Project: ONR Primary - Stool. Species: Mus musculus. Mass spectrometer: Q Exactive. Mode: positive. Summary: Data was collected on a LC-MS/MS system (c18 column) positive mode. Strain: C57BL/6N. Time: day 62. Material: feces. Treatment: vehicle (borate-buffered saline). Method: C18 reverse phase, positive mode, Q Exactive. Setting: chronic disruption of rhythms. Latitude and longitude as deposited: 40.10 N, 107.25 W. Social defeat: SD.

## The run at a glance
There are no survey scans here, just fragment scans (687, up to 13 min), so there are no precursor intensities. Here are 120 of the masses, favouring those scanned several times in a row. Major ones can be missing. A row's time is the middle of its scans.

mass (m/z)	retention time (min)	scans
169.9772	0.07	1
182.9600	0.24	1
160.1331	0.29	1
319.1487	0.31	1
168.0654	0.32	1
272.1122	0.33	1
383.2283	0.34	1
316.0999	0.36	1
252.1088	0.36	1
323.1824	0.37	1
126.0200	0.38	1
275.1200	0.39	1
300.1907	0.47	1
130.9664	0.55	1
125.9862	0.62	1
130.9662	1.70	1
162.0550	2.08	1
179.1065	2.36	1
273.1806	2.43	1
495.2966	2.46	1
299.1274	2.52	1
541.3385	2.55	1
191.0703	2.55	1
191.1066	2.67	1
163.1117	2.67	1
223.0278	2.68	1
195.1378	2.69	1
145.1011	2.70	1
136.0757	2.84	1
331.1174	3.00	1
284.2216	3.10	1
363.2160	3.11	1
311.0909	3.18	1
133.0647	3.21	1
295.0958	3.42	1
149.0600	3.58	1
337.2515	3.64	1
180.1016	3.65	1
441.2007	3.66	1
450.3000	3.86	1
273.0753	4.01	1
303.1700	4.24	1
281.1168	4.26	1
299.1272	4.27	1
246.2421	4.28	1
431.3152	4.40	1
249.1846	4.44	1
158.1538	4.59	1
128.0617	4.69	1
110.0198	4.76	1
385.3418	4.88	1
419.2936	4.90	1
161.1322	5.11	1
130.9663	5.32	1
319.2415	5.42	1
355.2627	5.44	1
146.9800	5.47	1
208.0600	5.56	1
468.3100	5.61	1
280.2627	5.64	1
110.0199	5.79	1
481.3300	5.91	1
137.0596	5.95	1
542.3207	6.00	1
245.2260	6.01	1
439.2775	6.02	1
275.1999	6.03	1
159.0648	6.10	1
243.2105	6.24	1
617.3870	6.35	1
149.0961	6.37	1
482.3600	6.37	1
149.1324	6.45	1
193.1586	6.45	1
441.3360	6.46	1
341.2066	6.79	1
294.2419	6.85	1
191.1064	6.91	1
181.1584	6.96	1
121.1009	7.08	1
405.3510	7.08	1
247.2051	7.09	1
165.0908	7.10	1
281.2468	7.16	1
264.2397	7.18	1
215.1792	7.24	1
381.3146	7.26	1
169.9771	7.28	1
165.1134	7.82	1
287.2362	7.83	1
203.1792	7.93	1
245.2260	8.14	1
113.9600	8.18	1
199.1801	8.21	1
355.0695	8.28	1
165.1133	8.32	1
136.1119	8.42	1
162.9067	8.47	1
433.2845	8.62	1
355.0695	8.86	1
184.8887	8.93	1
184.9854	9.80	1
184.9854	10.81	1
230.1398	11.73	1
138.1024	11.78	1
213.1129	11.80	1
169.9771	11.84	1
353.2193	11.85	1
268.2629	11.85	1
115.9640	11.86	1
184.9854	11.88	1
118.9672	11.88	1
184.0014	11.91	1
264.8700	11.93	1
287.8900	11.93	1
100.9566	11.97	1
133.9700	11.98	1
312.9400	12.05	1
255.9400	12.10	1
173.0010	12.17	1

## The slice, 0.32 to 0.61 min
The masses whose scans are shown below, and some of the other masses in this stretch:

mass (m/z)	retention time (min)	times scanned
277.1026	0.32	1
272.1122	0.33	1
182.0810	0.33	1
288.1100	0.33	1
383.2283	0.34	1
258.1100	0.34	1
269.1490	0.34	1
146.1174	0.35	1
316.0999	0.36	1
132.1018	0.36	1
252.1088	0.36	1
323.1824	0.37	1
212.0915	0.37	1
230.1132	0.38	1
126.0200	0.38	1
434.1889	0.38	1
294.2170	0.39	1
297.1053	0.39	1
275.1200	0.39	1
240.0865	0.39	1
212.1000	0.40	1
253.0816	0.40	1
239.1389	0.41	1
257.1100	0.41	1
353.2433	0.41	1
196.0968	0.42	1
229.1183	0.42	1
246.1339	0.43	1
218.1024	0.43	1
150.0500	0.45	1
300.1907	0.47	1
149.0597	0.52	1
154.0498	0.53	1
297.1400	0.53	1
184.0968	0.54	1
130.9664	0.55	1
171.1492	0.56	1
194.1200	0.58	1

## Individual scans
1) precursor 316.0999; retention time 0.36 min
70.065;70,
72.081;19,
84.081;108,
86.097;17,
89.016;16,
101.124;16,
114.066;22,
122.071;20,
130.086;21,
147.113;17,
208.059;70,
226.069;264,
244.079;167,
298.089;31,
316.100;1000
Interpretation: [M+Na]+ of C11H19NO8, probably N-Acetylmuramic Acid, CC(=O)NC1C(O)OC(CO)C(O)C1OC(C)C(=O)O. (p = 0.83). Likely class: Organooxygen compounds.
Peaks: 70.065 = C4H8N+; 72.081 = C4H10N+; 84.081 = C5H10N+; 86.097 = C5H12N+; 130.086 = C6H12NO2+ (loss of C5H7NaO6); 208.059 = C8H11NNaO4+ (loss of C3H8O4); 226.069 = C8H13NNaO5+ (loss of C3H6O3); 244.079 = C8H15NNaO6+ (loss of C3H4O2); 298.089 = C11H17NNaO7+ (loss of H2O); 316.100 = C11H19NNaO8+ (precursor)
Structure candidates for C11H19NO8 [M+Na]+, most likely first: 90% N-Acetylmuramic Acid, CC(=O)NC1C(O)OC(CO)C(O)C1OC(C)C(=O)O; 10% not listed

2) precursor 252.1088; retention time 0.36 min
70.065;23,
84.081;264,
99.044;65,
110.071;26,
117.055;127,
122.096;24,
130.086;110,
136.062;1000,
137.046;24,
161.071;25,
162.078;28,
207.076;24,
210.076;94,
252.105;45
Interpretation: Tentatively Deoxyadenosine, Nc1ncnc2c1ncn2C1CC(O)C(CO)O1 (C10H13N5O3, [M+H]+). (p = 0.52).
Peaks: 84.081 = C5H10N+ (loss of C5H4N4O3); 99.044 = C5H7O2+ (loss of C5H7N5O); 117.055 = C5H9O3+ (loss of C5H5N5); 130.086 = C6H12NO2+ (loss of C4H2N4O); 136.062 = C5H6N5+ (loss of C5H8O3)
Structure candidates for C10H13N5O3 [M+H]+, most likely first: 52% Deoxyadenosine, Nc1ncnc2c1ncn2C1CC(O)C(CO)O1; 5% 5'-deoxyadenosine, CC1OC(n2cnc3c(N)ncnc32)C(O)C1O; 43% not listed

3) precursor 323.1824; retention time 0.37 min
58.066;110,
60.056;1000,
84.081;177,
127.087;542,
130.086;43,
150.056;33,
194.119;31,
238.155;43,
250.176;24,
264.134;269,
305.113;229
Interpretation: Ion formula probably C14H23N6O3+. (p = 0.58).
Peaks: 58.066 = C3H8N+; 84.081 = C5H10N+; 127.087 = C6H11N2O+ (loss of C8H12N4O2); 130.086 = C6H12NO2+ (loss of C8H11N5O); 238.155 = C12H20N3O2+ (loss of C2H3N3O); 264.134 = C13H18N3O3+ (loss of CH5N3)

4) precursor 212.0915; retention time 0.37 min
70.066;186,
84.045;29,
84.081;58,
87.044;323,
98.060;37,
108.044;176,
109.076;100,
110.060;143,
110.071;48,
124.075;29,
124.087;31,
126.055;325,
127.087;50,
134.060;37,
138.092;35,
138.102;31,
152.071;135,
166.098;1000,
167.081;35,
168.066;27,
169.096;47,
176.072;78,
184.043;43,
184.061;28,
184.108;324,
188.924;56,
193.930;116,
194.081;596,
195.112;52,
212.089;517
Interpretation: C10H14NO4+; most likely C10H13NO4 as [M+H]+. No structure assigned. (p = 0.76).
Peaks: 70.066 = C4H8N+ (loss of C6H6O4); 84.081 = C5H10N+ (loss of C5H4O4); 87.044 = C4H7O2+ (loss of C6H7NO2); 108.044 = C6H6NO+ (loss of C4H8O3); 110.060 = C6H8NO+ (loss of C4H6O3); 126.055 = C6H8NO2+ (loss of C4H6O2); 152.071 = C8H10NO2+ (loss of C2H4O2); 194.081 = C10H12NO3+ (loss of H2O)
Structure candidates for C10H13NO4 [M+H]+, most likely first: 7% Farinomalein, CC(C)C1=CC(=O)N(CCC(=O)O)C1=O; 5% 1-(5-acetyl-5-isocyano-2-methyl-1,3-dioxan-2-yl)ethanone, [C-]#[N+]C1(C(C)=O)COC(C)(C(C)=O)OC1; 88% not listed

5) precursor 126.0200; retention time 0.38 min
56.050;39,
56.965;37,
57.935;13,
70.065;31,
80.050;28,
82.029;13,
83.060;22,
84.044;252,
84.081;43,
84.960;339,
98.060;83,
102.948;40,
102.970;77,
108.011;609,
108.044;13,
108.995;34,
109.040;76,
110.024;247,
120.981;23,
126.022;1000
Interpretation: C2H8NO3S+; most likely C2H7NO3S as [M+H]+. No structure assigned.

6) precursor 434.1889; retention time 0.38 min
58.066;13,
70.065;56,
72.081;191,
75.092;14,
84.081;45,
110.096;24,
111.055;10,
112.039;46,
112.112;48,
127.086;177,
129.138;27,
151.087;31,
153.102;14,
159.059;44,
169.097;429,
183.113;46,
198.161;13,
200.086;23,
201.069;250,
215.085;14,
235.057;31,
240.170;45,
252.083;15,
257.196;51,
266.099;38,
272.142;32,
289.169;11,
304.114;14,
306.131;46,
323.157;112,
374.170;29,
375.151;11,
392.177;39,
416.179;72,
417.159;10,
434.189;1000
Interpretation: C17H32N5O4S2+; most likely C17H31N5O4S2 as [M+H]+. No structure assigned. (p = 0.87). Likely class: Carboxylic acids and derivatives.
Peaks: 70.065 = C4H8N+; 72.081 = C4H10N+; 84.081 = C5H10N+; 110.096 = C7H12N+; 112.039 = C5H6NO2+; 112.112 = C7H14N+; 127.086 = C6H11N2O+; 129.138 = C7H17N2+; 151.087 = C8H11N2O+; 159.059 = C6H11N2OS+; 169.097 = C8H13N2O2+; 183.113 = C9H15N2O2+; 200.086 = C8H14N3OS+; 240.170 = C12H22N3O2+ (loss of C5H10N2O2S2); 257.196 = C12H25N4O2+ (loss of C5H7NO2S2); 266.099 = C9H20N3O2S2+ (loss of C8H12N2O2); 272.142 = C12H22N3O2S+ (loss of C5H10N2O2S); 306.131 = C12H24N3O2S2+ (loss of C5H8N2O2); 323.157 = C12H27N4O2S2+ (loss of C5H5NO2); 392.177 = C15H30N5O3S2+ (loss of C2H2O); 416.179 = C17H30N5O3S2+ (loss of H2O); 434.189 = C17H32N5O4S2+ (precursor)

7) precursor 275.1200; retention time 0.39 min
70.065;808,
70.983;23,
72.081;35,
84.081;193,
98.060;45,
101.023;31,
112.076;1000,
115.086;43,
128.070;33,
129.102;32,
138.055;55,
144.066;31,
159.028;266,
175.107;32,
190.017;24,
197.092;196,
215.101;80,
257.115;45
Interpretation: Tentative formulas, best first: C15H19N2OS+ 0.08. Low-mass fragments fit 112.076 C6H10NO+, 84.081 C5H10N+, 70.065 C4H8N+.

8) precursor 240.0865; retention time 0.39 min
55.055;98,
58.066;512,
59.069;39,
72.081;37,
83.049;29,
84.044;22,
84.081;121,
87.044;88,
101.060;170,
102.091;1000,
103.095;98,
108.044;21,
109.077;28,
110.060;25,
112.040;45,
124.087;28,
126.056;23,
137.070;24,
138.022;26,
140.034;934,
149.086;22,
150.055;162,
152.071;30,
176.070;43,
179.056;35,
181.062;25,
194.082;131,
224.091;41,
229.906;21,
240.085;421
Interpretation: C11H14NO5+; most likely C11H13NO5 as [M+H]+. No structure assigned. (p = 0.86).
Peaks: 55.055 = C4H7+ (loss of C7H7NO5); 58.066 = C3H8N+ (loss of C8H6O5); 84.081 = C5H10N+ (loss of C6H4O5); 87.044 = C4H7O2+ (loss of C7H7NO3); 101.060 = C5H9O2+ (loss of C6H5NO3); 112.040 = C5H6NO2+ (loss of C6H8O3); 140.034 = C6H6NO3+ (loss of C5H8O2); 150.055 = C8H8NO2+ (loss of C3H6O3); 194.082 = C10H12NO3+ (loss of CH2O2); 240.085 = C11H14NO5+ (precursor)

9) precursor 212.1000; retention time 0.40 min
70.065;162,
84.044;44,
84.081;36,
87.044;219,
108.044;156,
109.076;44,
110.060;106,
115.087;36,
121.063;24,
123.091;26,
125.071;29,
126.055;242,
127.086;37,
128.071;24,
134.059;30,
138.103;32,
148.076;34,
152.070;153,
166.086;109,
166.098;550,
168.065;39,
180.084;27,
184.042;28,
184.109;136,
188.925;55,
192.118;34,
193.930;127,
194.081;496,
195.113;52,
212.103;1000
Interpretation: Low-mass fragments fit 115.087 C5H11N2O+, 87.044 C4H7O2+, 84.081 C5H10N+, 84.044 C4H6NO+, 70.065 C4H8N+.

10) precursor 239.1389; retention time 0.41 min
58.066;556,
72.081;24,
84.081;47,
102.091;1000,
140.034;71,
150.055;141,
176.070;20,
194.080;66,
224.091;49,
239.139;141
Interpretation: C12H19N2O3+; most likely C12H18N2O3 as [M+H]+. No structure assigned. A better scan would help confirm this. (p = 0.82).
Peaks: 58.066 = C3H8N+ (loss of C9H11NO3); 84.081 = C5H10N+ (loss of C7H9NO3); 102.091 = C5H12NO+ (loss of C7H7NO2); 140.034 = C6H6NO3+ (loss of C6H13N); 150.055 = C8H8NO2+ (loss of C4H11NO); 194.080 = C10H12NO3+ (loss of C2H7N); 239.139 = C12H19N2O3+ (precursor)

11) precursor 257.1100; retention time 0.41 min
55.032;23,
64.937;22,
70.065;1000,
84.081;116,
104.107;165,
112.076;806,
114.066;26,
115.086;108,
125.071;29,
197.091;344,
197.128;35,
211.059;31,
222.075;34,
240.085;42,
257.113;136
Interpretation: Ion formula probably C9H18N2NaO5+. Another ion of the same compound would help confirm this. (p = 0.73).
Peaks: 70.065 = C4H8N+ (loss of C5H10NNaO5); 84.081 = C5H10N+ (loss of C4H8NNaO5); 104.107 = C5H14NO+ (loss of C4H4NNaO4); 112.076 = C6H10NO+ (loss of C3H8NNaO4); 115.086 = C5H11N2O+ (loss of C4H7NaO4); 197.091 = C9H13N2O3+; 240.085 = C9H15NNaO5+ (loss of NH3); 257.113 = C9H18N2NaO5+ (precursor)

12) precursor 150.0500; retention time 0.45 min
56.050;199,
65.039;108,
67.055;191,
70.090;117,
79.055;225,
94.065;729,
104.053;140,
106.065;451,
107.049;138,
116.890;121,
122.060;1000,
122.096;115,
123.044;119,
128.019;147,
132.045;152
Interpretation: Low-mass fragments fit 79.055 C6H7+.

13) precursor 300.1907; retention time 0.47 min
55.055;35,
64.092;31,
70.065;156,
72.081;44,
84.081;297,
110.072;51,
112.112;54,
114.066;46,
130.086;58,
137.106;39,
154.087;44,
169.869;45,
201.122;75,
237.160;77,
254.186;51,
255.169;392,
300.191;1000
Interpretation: Ion formula probably C14H26N3O4+. A better scan would help confirm this. (p = 0.72).
Peaks: 55.055 = C4H7+; 70.065 = C4H8N+; 72.081 = C4H10N+; 84.081 = C5H10N+; 110.072 = C5H8N3+ (loss of C9H18O4); 112.112 = C7H14N+ (loss of C7H12N2O4); 114.066 = C4H8N3O+ (loss of C10H18O3); 130.086 = C6H12NO2+ (loss of C8H14N2O2); 154.087 = C8H12NO2+ (loss of C6H14N2O2); 237.160 = C13H21N2O2+ (loss of CH5NO2); 254.186 = C13H24N3O2+ (loss of CH2O2); 255.169 = C13H23N2O3+ (loss of CH3NO); 300.191 = C14H26N3O4+ (precursor)

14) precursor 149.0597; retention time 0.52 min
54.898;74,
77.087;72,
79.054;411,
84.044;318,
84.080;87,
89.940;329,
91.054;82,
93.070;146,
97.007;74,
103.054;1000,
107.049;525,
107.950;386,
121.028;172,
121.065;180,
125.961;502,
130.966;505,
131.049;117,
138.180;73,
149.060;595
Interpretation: C9H9O2+; most likely C9H8O2 as [M+H]+. No structure assigned. (p = 0.86).
Peaks: 79.054 = C6H7+ (loss of C3H2O2); 91.054 = C7H7+ (loss of C2H2O2); 93.070 = C7H9+ (loss of C2O2); 103.054 = C8H7+ (loss of CH2O2); 107.049 = C7H7O+ (loss of C2H2O); 121.028 = C7H5O2+ (loss of C2H4); 121.065 = C8H9O+ (loss of CO); 131.049 = C9H7O+ (loss of H2O); 149.060 = C9H9O2+ (precursor)

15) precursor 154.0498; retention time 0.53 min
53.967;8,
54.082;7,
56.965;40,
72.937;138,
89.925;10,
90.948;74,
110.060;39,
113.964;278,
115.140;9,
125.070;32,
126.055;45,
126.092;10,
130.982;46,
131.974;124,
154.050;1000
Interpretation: Likely inorganic or metal-containing ion. (p = 0.80)

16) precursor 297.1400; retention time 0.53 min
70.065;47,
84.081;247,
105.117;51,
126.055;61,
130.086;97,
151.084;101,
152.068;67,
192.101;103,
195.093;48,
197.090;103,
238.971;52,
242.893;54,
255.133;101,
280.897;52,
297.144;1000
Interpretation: Low-mass fragments fit 126.055 C6H8NO2+, 84.081 C5H10N+, 70.065 C4H8N+.

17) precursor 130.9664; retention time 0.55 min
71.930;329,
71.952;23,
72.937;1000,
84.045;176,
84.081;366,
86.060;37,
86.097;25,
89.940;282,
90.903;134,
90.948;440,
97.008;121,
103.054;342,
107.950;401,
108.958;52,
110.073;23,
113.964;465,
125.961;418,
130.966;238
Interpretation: Likely inorganic or metal-containing ion. (p = 0.80)

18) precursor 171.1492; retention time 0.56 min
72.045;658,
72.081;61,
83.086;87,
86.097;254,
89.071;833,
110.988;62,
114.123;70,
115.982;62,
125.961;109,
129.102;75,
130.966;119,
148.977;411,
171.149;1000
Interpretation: Tentatively 3-Cyclohexyl-1,1-dimethylurea, CN(C)C(=O)NC1CCCCC1 or a related isomer (C9H18N2O, [M+H]+). (p = 0.61).
Peaks: 72.045 = C3H6NO+ (loss of C6H13N); 72.081 = C4H10N+ (loss of C5H9NO); 83.086 = C6H11+ (loss of C3H8N2O); 86.097 = C5H12N+ (loss of C4H7NO); 89.071 = C3H9N2O+ (loss of C6H10); 129.102 = C6H13N2O+ (loss of C3H6); 171.149 = C9H19N2O+ (precursor)
Structure candidates for C9H18N2O [M+H]+, most likely first: 44% 3-Cyclohexyl-1,1-dimethylurea, CN(C)C(=O)NC1CCCCC1; 56% not listed

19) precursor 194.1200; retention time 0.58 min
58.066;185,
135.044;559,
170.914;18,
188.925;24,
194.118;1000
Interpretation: C11H16NO2+; most likely C11H15NO2 as [M+H]+. No structure assigned. (p = 0.90).
Peaks: 58.066 = C3H8N+ (loss of C8H8O2); 135.044 = C8H7O2+ (loss of C3H9N); 194.118 = C11H16NO2+ (precursor)
Structure candidates for C11H15NO2 [M+H]+, most likely first: 30% Butyl 4-aminobenzoate, CCCCOC(=O)c1ccc(N)cc1; 7% pentyl pyridine-4-carboxylate, CCCCCOC(=O)c1ccncc1; 63% not listed

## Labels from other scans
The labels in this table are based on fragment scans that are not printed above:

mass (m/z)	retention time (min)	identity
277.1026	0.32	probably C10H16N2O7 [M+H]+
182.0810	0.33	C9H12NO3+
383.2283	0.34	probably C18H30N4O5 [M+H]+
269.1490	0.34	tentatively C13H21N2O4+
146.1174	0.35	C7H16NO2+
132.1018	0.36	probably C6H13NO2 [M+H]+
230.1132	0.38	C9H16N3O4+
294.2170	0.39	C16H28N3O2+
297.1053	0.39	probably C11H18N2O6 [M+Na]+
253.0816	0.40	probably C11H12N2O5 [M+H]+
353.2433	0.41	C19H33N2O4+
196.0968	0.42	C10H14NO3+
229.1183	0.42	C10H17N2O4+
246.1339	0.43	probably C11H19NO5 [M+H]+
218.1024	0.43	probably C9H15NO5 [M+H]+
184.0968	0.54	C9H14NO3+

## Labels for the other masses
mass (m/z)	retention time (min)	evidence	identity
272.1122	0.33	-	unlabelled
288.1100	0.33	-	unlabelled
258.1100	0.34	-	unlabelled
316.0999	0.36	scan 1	likely N-Acetylmuramic Acid, C11H19NO8 [M+Na]+
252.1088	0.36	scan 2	tentatively Deoxyadenosine, C10H13N5O3 [M+H]+
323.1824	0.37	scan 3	tentatively C14H23N6O3+
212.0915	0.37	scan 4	probably C10H13NO4 [M+H]+
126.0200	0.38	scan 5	probably C2H7NO3S [M+H]+
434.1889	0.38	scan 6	probably C17H31N5O4S2 [M+H]+
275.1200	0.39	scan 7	unlabelled
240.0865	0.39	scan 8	probably C11H13NO5 [M+H]+
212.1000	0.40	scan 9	unlabelled
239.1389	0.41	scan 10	probably C12H18N2O3 [M+H]+
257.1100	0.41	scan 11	tentatively C9H18N2NaO5+
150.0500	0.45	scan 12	unlabelled
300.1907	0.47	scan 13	tentatively C14H26N3O4+
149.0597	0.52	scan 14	probably C9H8O2 [M+H]+
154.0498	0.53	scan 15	probably an inorganic or metal-containing ion
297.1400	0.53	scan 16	unlabelled
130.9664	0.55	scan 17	probably an inorganic or metal-containing ion
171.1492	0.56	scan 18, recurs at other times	tentatively 3-Cyclohexyl-1,1-dimethylurea or an isomer, C9H18N2O [M+H]+ (perhaps background, or a peak's tail)
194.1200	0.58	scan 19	probably C11H15NO2 [M+H]+